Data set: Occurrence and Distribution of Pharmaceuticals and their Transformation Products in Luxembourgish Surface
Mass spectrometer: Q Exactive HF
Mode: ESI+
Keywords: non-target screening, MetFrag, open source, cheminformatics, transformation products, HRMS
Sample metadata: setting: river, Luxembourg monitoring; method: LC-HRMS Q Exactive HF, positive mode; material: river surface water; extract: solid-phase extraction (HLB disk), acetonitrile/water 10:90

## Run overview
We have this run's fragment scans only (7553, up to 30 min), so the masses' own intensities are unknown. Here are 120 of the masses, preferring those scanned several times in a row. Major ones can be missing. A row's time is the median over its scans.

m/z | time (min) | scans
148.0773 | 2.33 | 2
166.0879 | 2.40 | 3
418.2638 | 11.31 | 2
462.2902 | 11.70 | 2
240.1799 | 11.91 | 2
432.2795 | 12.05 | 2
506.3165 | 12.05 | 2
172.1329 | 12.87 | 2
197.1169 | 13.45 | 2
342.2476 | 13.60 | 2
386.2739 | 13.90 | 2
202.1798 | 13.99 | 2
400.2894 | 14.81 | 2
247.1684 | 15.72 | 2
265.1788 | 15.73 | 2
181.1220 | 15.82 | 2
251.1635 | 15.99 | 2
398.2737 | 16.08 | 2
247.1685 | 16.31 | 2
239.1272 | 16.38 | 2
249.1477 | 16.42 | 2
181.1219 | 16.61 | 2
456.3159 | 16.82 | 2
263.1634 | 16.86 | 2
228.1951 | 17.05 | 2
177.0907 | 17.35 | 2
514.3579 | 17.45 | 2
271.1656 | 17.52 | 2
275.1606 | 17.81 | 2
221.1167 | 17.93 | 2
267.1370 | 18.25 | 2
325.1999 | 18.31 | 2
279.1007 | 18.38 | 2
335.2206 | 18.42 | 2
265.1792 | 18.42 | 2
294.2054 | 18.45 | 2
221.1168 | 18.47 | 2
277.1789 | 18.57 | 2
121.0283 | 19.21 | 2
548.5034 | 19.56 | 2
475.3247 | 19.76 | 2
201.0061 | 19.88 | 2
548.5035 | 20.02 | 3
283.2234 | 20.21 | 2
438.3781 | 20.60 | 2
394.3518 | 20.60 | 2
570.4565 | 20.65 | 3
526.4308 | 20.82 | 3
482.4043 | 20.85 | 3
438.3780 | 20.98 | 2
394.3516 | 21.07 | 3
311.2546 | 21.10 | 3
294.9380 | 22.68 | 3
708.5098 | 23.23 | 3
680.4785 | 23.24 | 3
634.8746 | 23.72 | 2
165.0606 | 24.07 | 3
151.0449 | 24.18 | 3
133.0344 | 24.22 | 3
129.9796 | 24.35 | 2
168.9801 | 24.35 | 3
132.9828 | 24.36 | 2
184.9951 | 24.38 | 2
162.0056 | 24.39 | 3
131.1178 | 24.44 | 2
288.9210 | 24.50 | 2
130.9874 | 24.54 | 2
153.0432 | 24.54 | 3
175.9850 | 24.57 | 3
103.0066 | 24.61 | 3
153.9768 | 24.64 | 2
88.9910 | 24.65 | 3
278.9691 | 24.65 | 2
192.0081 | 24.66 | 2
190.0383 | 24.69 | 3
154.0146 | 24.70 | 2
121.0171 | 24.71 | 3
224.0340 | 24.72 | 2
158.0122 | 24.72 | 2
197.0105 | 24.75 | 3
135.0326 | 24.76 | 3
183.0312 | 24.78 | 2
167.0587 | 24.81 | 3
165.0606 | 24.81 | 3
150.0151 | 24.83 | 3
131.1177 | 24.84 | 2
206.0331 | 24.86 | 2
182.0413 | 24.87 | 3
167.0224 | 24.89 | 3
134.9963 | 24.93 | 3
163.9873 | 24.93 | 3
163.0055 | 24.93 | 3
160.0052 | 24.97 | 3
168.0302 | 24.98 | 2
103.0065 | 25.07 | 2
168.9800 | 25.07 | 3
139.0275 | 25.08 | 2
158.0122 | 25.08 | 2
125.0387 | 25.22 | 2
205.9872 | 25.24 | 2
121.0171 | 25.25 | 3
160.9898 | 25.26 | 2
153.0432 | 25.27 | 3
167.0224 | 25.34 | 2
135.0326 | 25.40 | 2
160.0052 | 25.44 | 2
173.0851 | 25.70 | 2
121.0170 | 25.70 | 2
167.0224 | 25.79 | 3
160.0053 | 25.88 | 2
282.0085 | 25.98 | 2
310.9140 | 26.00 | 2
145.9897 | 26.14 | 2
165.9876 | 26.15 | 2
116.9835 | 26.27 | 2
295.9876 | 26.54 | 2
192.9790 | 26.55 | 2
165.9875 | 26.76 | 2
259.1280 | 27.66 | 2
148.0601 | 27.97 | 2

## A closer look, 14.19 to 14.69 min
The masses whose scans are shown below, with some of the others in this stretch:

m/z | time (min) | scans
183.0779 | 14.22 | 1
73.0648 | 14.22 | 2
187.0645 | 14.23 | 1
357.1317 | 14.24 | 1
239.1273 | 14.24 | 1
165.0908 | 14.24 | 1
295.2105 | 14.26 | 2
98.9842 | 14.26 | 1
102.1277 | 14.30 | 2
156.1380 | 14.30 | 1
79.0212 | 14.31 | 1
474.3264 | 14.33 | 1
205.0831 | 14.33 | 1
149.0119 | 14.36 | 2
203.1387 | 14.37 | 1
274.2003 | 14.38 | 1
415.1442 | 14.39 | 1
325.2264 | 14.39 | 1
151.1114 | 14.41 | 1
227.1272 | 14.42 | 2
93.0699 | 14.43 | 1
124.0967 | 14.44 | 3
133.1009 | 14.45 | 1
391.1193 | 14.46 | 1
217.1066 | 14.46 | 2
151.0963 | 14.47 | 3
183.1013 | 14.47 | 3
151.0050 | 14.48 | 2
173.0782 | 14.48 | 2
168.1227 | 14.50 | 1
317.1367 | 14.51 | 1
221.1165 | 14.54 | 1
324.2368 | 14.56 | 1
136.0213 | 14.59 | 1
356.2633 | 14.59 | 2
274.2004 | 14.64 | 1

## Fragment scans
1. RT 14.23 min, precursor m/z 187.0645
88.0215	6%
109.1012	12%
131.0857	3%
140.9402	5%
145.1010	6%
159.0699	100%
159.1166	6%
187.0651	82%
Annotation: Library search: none. Candidate ion formulas, none certain: C6H11N4OS+, score 0.11. Mass differences fit CO to 159.0699. Low-mass fragments fit 109.1012 C8H13+.

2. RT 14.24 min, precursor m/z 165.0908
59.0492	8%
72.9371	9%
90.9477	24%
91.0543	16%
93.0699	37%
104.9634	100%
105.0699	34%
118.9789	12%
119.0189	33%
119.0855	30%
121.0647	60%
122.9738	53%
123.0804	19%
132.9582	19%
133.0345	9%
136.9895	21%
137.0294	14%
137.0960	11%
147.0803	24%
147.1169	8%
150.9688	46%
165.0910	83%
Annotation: Ion formula probably C10H13O2+.

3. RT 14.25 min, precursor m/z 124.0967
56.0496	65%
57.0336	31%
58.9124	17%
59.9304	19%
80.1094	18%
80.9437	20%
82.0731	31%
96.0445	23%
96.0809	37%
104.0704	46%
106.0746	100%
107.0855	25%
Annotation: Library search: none. Formula: undetermined.

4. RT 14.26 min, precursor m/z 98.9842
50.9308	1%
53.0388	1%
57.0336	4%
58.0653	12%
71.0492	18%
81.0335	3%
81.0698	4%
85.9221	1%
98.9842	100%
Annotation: Ion formula probably H4O4P+. May be an in-source fragment.

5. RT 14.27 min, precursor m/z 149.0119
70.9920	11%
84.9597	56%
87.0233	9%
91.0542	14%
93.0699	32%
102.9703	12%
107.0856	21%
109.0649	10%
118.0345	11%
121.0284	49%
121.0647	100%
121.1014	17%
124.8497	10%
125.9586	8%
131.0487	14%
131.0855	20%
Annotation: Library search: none. Formula: undetermined. Mass differences fit C2H6O to 102.9703.

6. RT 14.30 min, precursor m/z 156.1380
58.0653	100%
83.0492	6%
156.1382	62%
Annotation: [M+H]+ of C9H17NO; probably Triacetonamine, CC1(C)CC(=O)CC(C)(C)N1 or a near isomer.
Candidates for C9H17NO [M+H]+, with the chance of each:
- Triacetonamine, CC1(C)CC(=O)CC(C)(C)N1 0.46
- none of these 0.54

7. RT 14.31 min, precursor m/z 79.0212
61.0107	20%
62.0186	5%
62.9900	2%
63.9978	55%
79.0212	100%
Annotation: [M+H]+ of C2H6OS: Dimethyl sulfoxide, C[S+](C)[O-].
Candidates for C2H6OS [M+H]+, with the chance of each:
- Dimethyl sulfoxide, C[S+](C)[O-] 0.90
- none of these 0.10

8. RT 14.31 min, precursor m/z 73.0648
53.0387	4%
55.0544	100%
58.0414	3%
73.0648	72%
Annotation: Likely formula C4H8O ([M+H]+, ion C4H9O+). Class: Organooxygen compounds.
Candidates for C4H8O [M+H]+, with the chance of each:
- Butanone, CCC(C)=O 0.47
- 2-methylpropanal, CC(C)C=O 0.11
- none of these 0.42

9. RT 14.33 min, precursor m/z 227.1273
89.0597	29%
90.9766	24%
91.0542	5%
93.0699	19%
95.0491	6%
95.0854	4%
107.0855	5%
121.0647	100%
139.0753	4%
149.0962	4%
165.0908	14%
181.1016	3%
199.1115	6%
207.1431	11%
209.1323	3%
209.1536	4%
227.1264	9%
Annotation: [M+H]+ of C12H18O4; best candidate, uncertain: 2-[2-(2-phenoxyethoxy)ethoxy]ethanol, OCCOCCOCCOc1ccccc1.
Candidates for C12H18O4 [M+H]+, with the chance of each:
- 2-[2-(2-phenoxyethoxy)ethoxy]ethanol, OCCOCCOCCOc1ccccc1 0.58
- 2-[1-(2-phenoxyethoxy)ethoxy]ethanol, CC(OCCO)OCCOc1ccccc1 0.05
- none of these 0.37

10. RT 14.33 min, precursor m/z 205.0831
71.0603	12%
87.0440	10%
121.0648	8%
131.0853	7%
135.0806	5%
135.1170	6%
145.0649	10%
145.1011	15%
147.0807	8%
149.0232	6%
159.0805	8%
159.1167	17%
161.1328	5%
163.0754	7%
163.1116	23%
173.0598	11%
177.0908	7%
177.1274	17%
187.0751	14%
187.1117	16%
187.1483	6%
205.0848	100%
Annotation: Ion formula probably C10H14NaO3+. The call may need more than this one scan.

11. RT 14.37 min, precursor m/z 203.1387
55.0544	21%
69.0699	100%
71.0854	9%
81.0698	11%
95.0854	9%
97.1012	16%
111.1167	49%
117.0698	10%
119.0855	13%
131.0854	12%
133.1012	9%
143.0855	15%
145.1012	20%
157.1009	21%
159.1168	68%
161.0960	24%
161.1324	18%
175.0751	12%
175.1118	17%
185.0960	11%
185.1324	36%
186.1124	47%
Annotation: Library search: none. Formula: undetermined. Mass differences fit NH3 to 186.1124. Low-mass fragments fit 111.1167 C8H15+, 97.1012 C7H13+, 81.0698 C6H9+, 69.0699 C5H9+, 55.0544 C4H7+.

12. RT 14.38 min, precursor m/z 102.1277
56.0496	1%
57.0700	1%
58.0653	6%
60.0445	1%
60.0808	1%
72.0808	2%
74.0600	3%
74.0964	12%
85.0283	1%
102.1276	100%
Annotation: [M+H]+ of C6H15N, probably Triethylamine, CCN(CC)CC. Class: Organonitrogen compounds.
Candidates for C6H15N [M+H]+, with the chance of each:
- Triethylamine, CCN(CC)CC 0.76
- none of these 0.24

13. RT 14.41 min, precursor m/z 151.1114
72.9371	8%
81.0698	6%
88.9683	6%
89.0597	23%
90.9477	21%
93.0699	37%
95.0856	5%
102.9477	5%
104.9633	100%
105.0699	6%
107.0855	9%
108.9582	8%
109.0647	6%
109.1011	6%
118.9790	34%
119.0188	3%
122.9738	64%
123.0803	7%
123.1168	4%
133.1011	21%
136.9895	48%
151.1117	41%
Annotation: Ion formula probably C10H15O+. Some main peaks are unassigned, so the spectrum may be mixed.

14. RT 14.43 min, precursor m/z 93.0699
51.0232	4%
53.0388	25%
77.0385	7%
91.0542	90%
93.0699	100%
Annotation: Composition C7H9+; not identified further.

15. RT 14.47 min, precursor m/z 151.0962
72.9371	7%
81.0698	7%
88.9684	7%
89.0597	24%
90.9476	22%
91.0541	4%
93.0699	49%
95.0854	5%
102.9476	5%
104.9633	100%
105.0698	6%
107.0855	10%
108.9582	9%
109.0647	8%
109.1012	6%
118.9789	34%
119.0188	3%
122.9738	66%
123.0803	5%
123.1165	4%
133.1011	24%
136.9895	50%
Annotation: Likely formula C6H14O4 ([M+H]+, ion C6H15O4+). Some main peaks are unassigned, so the spectrum may be mixed.

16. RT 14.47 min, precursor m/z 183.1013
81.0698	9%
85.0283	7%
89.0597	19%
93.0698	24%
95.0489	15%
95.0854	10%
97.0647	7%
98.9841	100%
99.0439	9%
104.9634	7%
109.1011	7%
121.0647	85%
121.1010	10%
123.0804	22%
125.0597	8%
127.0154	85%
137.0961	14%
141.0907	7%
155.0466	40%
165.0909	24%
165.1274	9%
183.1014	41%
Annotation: Likely formula C10H14O3 ([M+H]+, ion C10H15O3+).

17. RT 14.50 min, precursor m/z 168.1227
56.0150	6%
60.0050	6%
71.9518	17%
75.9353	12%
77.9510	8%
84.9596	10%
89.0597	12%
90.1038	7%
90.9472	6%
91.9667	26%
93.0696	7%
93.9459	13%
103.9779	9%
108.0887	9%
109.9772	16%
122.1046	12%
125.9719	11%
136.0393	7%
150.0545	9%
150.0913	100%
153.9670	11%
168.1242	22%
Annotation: Ion formula probably C6H18NO4+. Another ion of the same compound would help confirm this.

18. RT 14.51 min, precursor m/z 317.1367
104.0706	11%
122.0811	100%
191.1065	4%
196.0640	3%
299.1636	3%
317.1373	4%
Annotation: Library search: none. Candidate ion formulas, none certain: C12H22N4O4P+, score 0.23. Low-mass fragments fit 122.0811 C4H12NO3+, 104.0706 C4H10NO2+.

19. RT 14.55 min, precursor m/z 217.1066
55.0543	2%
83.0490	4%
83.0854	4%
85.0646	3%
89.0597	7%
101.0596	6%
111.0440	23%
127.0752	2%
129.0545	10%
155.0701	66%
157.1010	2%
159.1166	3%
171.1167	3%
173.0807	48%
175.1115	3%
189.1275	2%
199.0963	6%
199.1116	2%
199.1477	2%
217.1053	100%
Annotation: [M+H]+ of C10H16O5; a weak lead is Lactone G (AA-DEG), O=C1CCCCC(=O)OCCOCCO1 or something close to it.
Candidates for C10H16O5 [M+H]+, with the chance of each:
- Lactone G (AA-DEG), O=C1CCCCC(=O)OCCOCCO1 0.46
- none of these 0.54

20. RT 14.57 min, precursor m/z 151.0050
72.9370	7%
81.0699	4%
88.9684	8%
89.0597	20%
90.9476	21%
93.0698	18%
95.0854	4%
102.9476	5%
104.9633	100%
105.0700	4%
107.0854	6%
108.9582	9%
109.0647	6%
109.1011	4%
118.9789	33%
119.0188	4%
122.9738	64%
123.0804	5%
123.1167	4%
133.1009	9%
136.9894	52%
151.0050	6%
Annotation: Likely inorganic or metal-containing ion.

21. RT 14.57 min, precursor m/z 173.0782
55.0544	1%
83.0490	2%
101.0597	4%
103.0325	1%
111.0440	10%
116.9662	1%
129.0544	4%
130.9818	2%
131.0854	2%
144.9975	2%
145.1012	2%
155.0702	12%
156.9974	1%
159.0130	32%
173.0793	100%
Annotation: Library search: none. Formula: undetermined.

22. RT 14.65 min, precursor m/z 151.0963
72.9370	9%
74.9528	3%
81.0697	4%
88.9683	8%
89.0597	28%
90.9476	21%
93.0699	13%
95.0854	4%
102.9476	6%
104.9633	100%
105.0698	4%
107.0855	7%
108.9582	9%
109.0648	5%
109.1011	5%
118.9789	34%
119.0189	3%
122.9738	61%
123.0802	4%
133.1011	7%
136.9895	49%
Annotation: Likely formula C6H14O4 ([M+H]+, ion C6H15O4+). Some main peaks are unassigned, so the spectrum may be mixed.

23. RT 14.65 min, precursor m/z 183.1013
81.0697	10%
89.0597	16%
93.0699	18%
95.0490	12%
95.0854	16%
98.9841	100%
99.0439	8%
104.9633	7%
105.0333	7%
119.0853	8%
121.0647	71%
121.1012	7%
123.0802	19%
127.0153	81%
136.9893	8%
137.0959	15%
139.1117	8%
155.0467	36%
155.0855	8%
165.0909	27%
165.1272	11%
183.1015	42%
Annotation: Likely formula C10H14O3 ([M+H]+, ion C10H15O3+).

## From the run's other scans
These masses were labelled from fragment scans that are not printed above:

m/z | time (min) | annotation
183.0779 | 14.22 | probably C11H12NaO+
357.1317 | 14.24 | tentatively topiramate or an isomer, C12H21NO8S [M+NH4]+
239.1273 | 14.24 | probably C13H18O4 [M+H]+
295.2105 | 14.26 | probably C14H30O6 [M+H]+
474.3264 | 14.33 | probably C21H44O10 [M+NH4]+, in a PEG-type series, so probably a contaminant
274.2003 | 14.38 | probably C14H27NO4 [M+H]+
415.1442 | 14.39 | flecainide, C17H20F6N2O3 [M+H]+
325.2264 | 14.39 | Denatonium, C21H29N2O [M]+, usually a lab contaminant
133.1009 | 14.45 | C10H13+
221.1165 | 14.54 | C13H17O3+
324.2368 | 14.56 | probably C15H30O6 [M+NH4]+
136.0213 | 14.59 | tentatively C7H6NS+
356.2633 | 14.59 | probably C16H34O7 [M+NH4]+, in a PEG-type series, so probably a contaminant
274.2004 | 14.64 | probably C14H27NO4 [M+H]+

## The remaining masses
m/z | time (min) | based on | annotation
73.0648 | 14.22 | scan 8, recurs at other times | probably C4H8O [M+H]+ (perhaps background, or a peak's tail)
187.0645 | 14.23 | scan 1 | no label
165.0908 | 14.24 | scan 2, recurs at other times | tentatively C10H13O2+ (perhaps background, or a peak's tail)
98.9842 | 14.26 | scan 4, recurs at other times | tentatively H4O4P+ (perhaps background, or a peak's tail)
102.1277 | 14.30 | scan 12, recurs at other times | likely Triethylamine, C6H15N [M+H]+, usually a lab contaminant (perhaps background, or a peak's tail)
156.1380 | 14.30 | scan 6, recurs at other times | likely Triacetonamine or an isomer, C9H17NO [M+H]+, usually a lab contaminant (perhaps background, or a peak's tail)
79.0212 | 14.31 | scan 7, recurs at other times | Dimethyl sulfoxide, C2H6OS [M+H]+, usually a lab contaminant (perhaps background, or a peak's tail)
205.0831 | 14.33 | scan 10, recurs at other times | tentatively C10H14NaO3+ (perhaps background, or a peak's tail)
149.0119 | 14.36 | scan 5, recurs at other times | no label (perhaps background, or a peak's tail)
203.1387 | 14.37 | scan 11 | no label
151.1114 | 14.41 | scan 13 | tentatively C10H15O+ (the spectrum may be mixed)
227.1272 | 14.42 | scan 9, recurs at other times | tentatively 2-[2-(2-phenoxyethoxy)ethoxy]ethanol, C12H18O4 [M+H]+, usually a lab contaminant (perhaps background, or a peak's tail)
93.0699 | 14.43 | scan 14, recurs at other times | probably C7H9+ (perhaps background, or a peak's tail)
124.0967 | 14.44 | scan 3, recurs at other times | no label (perhaps background, or a peak's tail)
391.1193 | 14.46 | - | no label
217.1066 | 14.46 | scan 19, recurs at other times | tentatively Lactone G (AA-DEG) or an isomer, C10H16O5 [M+H]+, usually a lab contaminant (perhaps background, or a peak's tail)
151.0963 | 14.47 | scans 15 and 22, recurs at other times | probably C6H14O4 [M+H]+ (the spectrum may be mixed) (perhaps background, or a peak's tail)
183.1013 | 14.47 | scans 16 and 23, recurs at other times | probably C10H14O3 [M+H]+ (perhaps background, or a peak's tail)
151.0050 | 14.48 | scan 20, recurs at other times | probably an inorganic or metal-containing ion (perhaps background, or a peak's tail)
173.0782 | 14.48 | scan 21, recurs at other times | no label (perhaps background, or a peak's tail)
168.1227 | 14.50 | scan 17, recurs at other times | tentatively C6H18NO4+ (perhaps background, or a peak's tail)
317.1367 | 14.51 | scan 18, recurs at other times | no label (perhaps background, or a peak's tail)